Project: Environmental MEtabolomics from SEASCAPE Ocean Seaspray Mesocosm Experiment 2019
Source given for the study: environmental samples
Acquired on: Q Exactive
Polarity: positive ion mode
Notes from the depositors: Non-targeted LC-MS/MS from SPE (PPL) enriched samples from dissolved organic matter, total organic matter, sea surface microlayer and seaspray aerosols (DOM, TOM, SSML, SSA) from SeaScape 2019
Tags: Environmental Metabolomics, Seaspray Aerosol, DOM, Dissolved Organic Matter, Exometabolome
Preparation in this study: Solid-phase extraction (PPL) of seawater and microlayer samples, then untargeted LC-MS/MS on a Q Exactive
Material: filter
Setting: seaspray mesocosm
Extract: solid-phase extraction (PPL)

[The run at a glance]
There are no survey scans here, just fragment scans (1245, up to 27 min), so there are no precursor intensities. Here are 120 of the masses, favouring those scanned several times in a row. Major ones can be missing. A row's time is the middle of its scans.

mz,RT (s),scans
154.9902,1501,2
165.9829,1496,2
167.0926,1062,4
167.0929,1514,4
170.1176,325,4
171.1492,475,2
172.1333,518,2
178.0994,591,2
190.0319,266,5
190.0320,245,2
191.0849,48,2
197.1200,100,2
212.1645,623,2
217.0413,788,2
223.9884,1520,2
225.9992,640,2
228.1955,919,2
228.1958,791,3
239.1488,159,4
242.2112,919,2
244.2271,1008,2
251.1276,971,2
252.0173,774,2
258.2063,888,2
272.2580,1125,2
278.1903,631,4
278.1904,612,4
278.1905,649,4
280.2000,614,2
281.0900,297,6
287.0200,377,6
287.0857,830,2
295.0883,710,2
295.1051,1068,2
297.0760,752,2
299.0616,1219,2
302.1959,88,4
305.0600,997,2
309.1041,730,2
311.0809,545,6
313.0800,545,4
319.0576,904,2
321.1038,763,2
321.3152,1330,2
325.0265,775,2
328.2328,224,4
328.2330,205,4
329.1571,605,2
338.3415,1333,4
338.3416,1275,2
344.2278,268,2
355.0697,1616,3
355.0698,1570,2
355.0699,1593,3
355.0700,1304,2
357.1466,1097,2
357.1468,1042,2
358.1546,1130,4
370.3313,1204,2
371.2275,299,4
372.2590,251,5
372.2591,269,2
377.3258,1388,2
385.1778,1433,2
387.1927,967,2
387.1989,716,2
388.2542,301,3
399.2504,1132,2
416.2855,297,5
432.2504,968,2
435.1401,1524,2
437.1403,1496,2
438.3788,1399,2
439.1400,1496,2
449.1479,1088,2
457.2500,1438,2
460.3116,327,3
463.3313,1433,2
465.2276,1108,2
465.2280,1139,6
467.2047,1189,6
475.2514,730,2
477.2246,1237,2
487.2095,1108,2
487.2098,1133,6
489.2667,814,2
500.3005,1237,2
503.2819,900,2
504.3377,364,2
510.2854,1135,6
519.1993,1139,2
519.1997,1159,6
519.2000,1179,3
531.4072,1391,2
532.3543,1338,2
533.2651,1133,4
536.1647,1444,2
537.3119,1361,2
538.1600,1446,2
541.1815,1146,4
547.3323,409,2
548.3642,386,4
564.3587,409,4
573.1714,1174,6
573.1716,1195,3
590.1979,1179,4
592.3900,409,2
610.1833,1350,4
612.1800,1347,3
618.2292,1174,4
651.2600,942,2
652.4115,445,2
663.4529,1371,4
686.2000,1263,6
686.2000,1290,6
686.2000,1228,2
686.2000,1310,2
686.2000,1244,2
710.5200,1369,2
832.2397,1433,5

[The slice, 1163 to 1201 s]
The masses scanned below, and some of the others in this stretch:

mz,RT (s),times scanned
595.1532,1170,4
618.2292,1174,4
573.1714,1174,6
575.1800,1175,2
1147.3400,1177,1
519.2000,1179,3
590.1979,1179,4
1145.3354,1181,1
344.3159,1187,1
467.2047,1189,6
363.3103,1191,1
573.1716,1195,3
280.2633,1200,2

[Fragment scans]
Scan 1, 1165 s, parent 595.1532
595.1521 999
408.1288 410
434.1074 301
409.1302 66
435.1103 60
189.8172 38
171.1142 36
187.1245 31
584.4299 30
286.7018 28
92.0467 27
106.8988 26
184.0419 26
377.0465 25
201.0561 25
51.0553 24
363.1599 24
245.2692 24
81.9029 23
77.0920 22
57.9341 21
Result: Tentatively O=C(Nc1ccc(Cc2ccc(NC(=O)Nc3ccccc3C(F)(F)F)cc2)cc1)Nc1ccccc1C(F)(F)F (C29H22F6N4O2, [M+Na]+). This ion alone may not settle the call. Estimated probability 0.51.
Annotated peaks: 595.1521 precursor | 187.1245 C9H16FN2O+ | 92.0467 C4H7NNa+

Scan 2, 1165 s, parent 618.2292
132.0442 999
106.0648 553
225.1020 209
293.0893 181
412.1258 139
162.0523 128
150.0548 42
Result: Ranked ion formulas (unconfirmed): C29H36N3O12+, score 0.21. Small ions: 106.0648 C7H8N+.

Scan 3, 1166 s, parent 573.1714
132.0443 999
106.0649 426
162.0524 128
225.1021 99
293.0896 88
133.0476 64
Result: Appears at about the same time as scan 1, and the two masses fit one molecule, C29H22F6N4O2, as [M+Na]+ there and [M+H]+ here. Tentatively O=C(Nc1ccc(Cc2ccc(NC(=O)Nc3ccccc3C(F)(F)F)cc2)cc1)Nc1ccccc1C(F)(F)F (C29H22F6N4O2, [M+H]+). Estimated probability 0.55. Likely class: Benzene and substituted derivatives.
Candidates for C29H22F6N4O2 [M+H]+, with the chance of each: O=C(Nc1ccc(Cc2ccc(NC(=O)Nc3ccccc3C(F)(F)F)cc2)cc1)Nc1ccccc1C(F)(F)F, p=0.55 | O=C(Nc1ccc(Cc2ccc(NC(=O)Nc3cccc(C(F)(F)F)c3)cc2)cc1)Nc1cccc(C(F)(F)F)c1, p=0.11 | something else, p=0.34
Annotated peaks: 293.0896 C15H12F3N2O+ | 162.0524 C7H7F3N+ | 132.0443 C8H6NO+ | 106.0649 C7H8N+

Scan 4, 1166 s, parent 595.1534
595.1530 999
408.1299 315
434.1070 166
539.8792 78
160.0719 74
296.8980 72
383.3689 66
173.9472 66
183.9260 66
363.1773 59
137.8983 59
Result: The ion is C29H22F6N4NaO2+. This ion alone may not settle the call.

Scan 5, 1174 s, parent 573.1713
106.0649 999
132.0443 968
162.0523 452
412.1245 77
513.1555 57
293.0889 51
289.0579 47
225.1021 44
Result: Elutes with scan 1, and the two masses fit one molecule, C29H22F6N4O2, as [M+Na]+ there and [M+H]+ here. Tentatively O=C(Nc1ccc(Cc2ccc(NC(=O)Nc3ccccc3C(F)(F)F)cc2)cc1)Nc1ccccc1C(F)(F)F (C29H22F6N4O2, [M+H]+). Estimated probability 0.56. Likely class: Benzene and substituted derivatives.
Candidates for C29H22F6N4O2 [M+H]+, with the chance of each: O=C(Nc1ccc(Cc2ccc(NC(=O)Nc3ccccc3C(F)(F)F)cc2)cc1)Nc1ccccc1C(F)(F)F, p=0.56 | O=C(Nc1ccc(Cc2ccc(NC(=O)Nc3cccc(C(F)(F)F)c3)cc2)cc1)Nc1cccc(C(F)(F)F)c1, p=0.11 | something else, p=0.33
Annotated peaks: 412.1245 C20H16F6N3+ | 289.0579 C15H8F3N2O+ | 162.0523 C7H7F3N+ | 132.0443 C8H6NO+ | 106.0649 C7H8N+

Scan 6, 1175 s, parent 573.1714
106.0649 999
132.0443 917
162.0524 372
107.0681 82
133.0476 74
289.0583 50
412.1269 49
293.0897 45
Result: Comes out with scan 1, and together they fit one molecule, C29H22F6N4O2, as [M+Na]+ there and [M+H]+ here. Tentatively O=C(Nc1ccc(Cc2ccc(NC(=O)Nc3ccccc3C(F)(F)F)cc2)cc1)Nc1ccccc1C(F)(F)F (C29H22F6N4O2, [M+H]+). Estimated probability 0.56. Likely class: Benzene and substituted derivatives.
Candidates for C29H22F6N4O2 [M+H]+, with the chance of each: O=C(Nc1ccc(Cc2ccc(NC(=O)Nc3ccccc3C(F)(F)F)cc2)cc1)Nc1ccccc1C(F)(F)F, p=0.56 | O=C(Nc1ccc(Cc2ccc(NC(=O)Nc3cccc(C(F)(F)F)c3)cc2)cc1)Nc1cccc(C(F)(F)F)c1, p=0.11 | something else, p=0.33
Annotated peaks: 412.1269 C22H17F3N3O2+ | 293.0897 C15H12F3N2O+ | 289.0583 C15H8F3N2O+ | 162.0524 C7H7F3N+ | 132.0443 C8H6NO+ | 106.0649 C7H8N+

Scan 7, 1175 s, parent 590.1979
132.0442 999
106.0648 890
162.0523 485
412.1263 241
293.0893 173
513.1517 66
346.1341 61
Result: [M+NH4]+ of C29H22F6N4O2; a weak lead is O=C(Nc1ccc(Cc2ccc(NC(=O)Nc3ccccc3C(F)(F)F)cc2)cc1)Nc1ccccc1C(F)(F)F or something close to it. Estimated probability 0.51.
Candidates for C29H22F6N4O2 [M+NH4]+, with the chance of each: O=C(Nc1ccc(Cc2ccc(NC(=O)Nc3ccccc3C(F)(F)F)cc2)cc1)Nc1ccccc1C(F)(F)F, p=0.34 | O=C(Nc1ccc(Cc2ccc(NC(=O)Nc3cccc(C(F)(F)F)c3)cc2)cc1)Nc1cccc(C(F)(F)F)c1, p=0.07 | something else, p=0.59
Annotated peaks: 412.1263 C22H17F3N3O2+ | 293.0893 C15H12F3N2O+ | 162.0523 C7H7F3N+ | 132.0442 C8H6NO+ | 106.0648 C7H8N+

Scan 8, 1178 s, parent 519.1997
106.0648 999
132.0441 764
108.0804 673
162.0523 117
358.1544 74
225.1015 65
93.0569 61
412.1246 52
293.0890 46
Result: Ion C29H26F3N4O2+, likely [M+H]+ of C29H25F3N4O2; structure open. Estimated probability 0.86. Likely class: Benzene and substituted derivatives.
Annotated peaks: 358.1544 C22H20N3O2+ | 293.0890 C15H12F3N2O+ | 225.1015 C14H13N2O+ | 162.0523 C7H7F3N+ | 132.0441 C8H6NO+ | 108.0804 C7H10N+ | 106.0648 C7H8N+

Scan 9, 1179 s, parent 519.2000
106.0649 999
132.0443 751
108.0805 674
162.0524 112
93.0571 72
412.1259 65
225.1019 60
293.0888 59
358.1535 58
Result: Ion C29H26F3N4O2+, likely [M+H]+ of C29H25F3N4O2; structure open. Estimated probability 0.86. Likely class: Benzene and substituted derivatives.
Annotated peaks: 358.1535 C22H20N3O2+ | 225.1019 C14H13N2O+ | 162.0524 C7H7F3N+ | 132.0443 C8H6NO+ | 108.0805 C7H10N+ | 106.0649 C7H8N+

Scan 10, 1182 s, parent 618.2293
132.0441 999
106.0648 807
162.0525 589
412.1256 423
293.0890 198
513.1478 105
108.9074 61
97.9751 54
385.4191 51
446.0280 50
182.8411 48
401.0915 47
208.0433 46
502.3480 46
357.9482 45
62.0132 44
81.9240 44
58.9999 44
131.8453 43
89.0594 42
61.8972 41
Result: Ranked ion formulas (unconfirmed): C29H36N3O12+, score 0.13. Small ions: 106.0648 C7H8N+.

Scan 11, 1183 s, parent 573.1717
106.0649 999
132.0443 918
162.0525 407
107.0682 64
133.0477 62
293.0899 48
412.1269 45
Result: This mass peaks at the same time as that of scan 1, and the two masses fit one molecule, C29H22F6N4O2, as [M+Na]+ there and [M+H]+ here. Tentatively O=C(Nc1ccc(Cc2ccc(NC(=O)Nc3ccccc3C(F)(F)F)cc2)cc1)Nc1ccccc1C(F)(F)F (C29H22F6N4O2, [M+H]+). Estimated probability 0.56. Likely class: Benzene and substituted derivatives.
Candidates for C29H22F6N4O2 [M+H]+, with the chance of each: O=C(Nc1ccc(Cc2ccc(NC(=O)Nc3ccccc3C(F)(F)F)cc2)cc1)Nc1ccccc1C(F)(F)F, p=0.56 | O=C(Nc1ccc(Cc2ccc(NC(=O)Nc3cccc(C(F)(F)F)c3)cc2)cc1)Nc1cccc(C(F)(F)F)c1, p=0.11 | something else, p=0.33
Annotated peaks: 412.1269 C22H17F3N3O2+ | 293.0899 C15H12F3N2O+ | 162.0525 C7H7F3N+ | 106.0649 C7H8N+

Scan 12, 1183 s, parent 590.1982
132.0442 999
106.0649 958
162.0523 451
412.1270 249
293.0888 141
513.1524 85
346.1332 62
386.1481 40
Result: [M+NH4]+ of C29H22F6N4O2; a weak lead is O=C(Nc1ccc(Cc2ccc(NC(=O)Nc3ccccc3C(F)(F)F)cc2)cc1)Nc1ccccc1C(F)(F)F or something close to it. Estimated probability 0.51. Likely class: Benzene and substituted derivatives.
Candidates for C29H22F6N4O2 [M+NH4]+, with the chance of each: O=C(Nc1ccc(Cc2ccc(NC(=O)Nc3ccccc3C(F)(F)F)cc2)cc1)Nc1ccccc1C(F)(F)F, p=0.34 | O=C(Nc1ccc(Cc2ccc(NC(=O)Nc3cccc(C(F)(F)F)c3)cc2)cc1)Nc1cccc(C(F)(F)F)c1, p=0.07 | something else, p=0.59
Annotated peaks: 412.1270 C22H17F3N3O2+ | 386.1481 C18H20F4N3O2+ | 162.0523 C7H7F3N+ | 132.0442 C8H6NO+ | 106.0649 C7H8N+

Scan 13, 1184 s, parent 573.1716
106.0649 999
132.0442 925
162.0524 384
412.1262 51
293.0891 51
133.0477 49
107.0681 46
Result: This mass peaks at the same time as that of scan 1, and together they fit one molecule, C29H22F6N4O2, as [M+Na]+ there and [M+H]+ here. Tentatively O=C(Nc1ccc(Cc2ccc(NC(=O)Nc3ccccc3C(F)(F)F)cc2)cc1)Nc1ccccc1C(F)(F)F (C29H22F6N4O2, [M+H]+). Estimated probability 0.56.
Candidates for C29H22F6N4O2 [M+H]+, with the chance of each: O=C(Nc1ccc(Cc2ccc(NC(=O)Nc3ccccc3C(F)(F)F)cc2)cc1)Nc1ccccc1C(F)(F)F, p=0.56 | O=C(Nc1ccc(Cc2ccc(NC(=O)Nc3cccc(C(F)(F)F)c3)cc2)cc1)Nc1cccc(C(F)(F)F)c1, p=0.11 | something else, p=0.33
Annotated peaks: 412.1262 C22H17F3N3O2+ | 293.0891 C15H12F3N2O+ | 162.0524 C7H7F3N+ | 132.0442 C8H6NO+ | 106.0649 C7H8N+

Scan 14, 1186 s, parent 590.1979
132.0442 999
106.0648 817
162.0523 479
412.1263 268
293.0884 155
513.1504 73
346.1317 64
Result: [M+NH4]+ of C29H22F6N4O2; a weak lead is O=C(Nc1ccc(Cc2ccc(NC(=O)Nc3ccccc3C(F)(F)F)cc2)cc1)Nc1ccccc1C(F)(F)F or something close to it. Estimated probability 0.51. Likely class: Benzene and substituted derivatives.
Candidates for C29H22F6N4O2 [M+NH4]+, with the chance of each: O=C(Nc1ccc(Cc2ccc(NC(=O)Nc3ccccc3C(F)(F)F)cc2)cc1)Nc1ccccc1C(F)(F)F, p=0.34 | O=C(Nc1ccc(Cc2ccc(NC(=O)Nc3cccc(C(F)(F)F)c3)cc2)cc1)Nc1cccc(C(F)(F)F)c1, p=0.07 | something else, p=0.59
Annotated peaks: 513.1504 C27H19F6N4+ | 412.1263 C22H17F3N3O2+ | 162.0523 C7H7F3N+ | 132.0442 C8H6NO+ | 106.0648 C7H8N+

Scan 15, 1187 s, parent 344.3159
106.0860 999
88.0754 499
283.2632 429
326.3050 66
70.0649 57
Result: Likely N,N-bis(2-hydroxyethyl)hexadecanamide, CCCCCCCCCCCCCCCC(=O)N(CCO)CCO or a close isomer (C20H41NO3, [M+H]+). Estimated probability 0.78.
Annotated peaks: 326.3050 C20H40NO2+ | 283.2632 C18H35O2+ | 106.0860 C4H12NO2+ | 88.0754 C4H10NO+ | 70.0649 C4H8N+

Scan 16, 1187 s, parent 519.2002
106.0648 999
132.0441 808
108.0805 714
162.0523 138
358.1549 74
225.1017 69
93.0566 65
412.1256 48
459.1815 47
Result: Ion C29H26F3N4O2+, likely [M+H]+ of C29H25F3N4O2; structure open. Estimated probability 0.86. Likely class: Benzene and substituted derivatives.
Annotated peaks: 358.1549 C22H20N3O2+ | 225.1017 C14H13N2O+ | 162.0523 C7H7F3N+ | 132.0441 C8H6NO+ | 108.0805 C7H10N+ | 106.0648 C7H8N+

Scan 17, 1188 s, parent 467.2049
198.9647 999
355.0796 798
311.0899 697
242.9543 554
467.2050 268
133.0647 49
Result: Ranked ion formulas (unconfirmed): C21H32N4O6P+, score 0.08.

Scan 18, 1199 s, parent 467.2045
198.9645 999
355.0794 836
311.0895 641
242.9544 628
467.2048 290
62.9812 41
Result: Ranked ion formulas (unconfirmed): C19H35N2O9S+, score 0.09.

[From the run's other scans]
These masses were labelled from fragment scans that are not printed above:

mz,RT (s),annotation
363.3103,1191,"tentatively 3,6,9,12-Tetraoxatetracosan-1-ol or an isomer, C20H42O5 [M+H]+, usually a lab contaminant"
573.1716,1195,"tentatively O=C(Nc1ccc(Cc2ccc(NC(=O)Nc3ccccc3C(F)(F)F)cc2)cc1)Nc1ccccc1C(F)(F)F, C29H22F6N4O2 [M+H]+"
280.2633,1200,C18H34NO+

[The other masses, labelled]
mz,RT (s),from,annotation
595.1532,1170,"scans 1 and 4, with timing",probably [M+Na]+ of the molecule that gives 573.1714 (C29H22F6N4O2)
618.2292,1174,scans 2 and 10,unassigned
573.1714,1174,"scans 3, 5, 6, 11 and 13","tentatively O=C(Nc1ccc(Cc2ccc(NC(=O)Nc3ccccc3C(F)(F)F)cc2)cc1)Nc1ccccc1C(F)(F)F, C29H22F6N4O2 [M+H]+"
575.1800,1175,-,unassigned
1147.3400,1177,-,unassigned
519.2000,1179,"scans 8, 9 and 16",probably C29H25F3N4O2 [M+H]+
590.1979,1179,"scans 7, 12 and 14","tentatively O=C(Nc1ccc(Cc2ccc(NC(=O)Nc3ccccc3C(F)(F)F)cc2)cc1)Nc1ccccc1C(F)(F)F or an isomer, C29H22F6N4O2 [M+NH4]+"
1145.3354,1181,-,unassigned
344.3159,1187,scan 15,"likely N,N-bis(2-hydroxyethyl)hexadecanamide or an isomer, C20H41NO3 [M+H]+, usually a lab contaminant"
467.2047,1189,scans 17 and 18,unassigned

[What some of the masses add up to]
- At 1174 s, 2 masses probably come from one molecule, tentatively O=C(Nc1ccc(Cc2ccc(NC(=O)Nc3ccccc3C(F)(F)F)cc2)cc1)Nc1ccccc1C(F)(F)F (C29H22F6N4O2): 573.1714 [M+H]+ and 595.1532 [M+Na]+.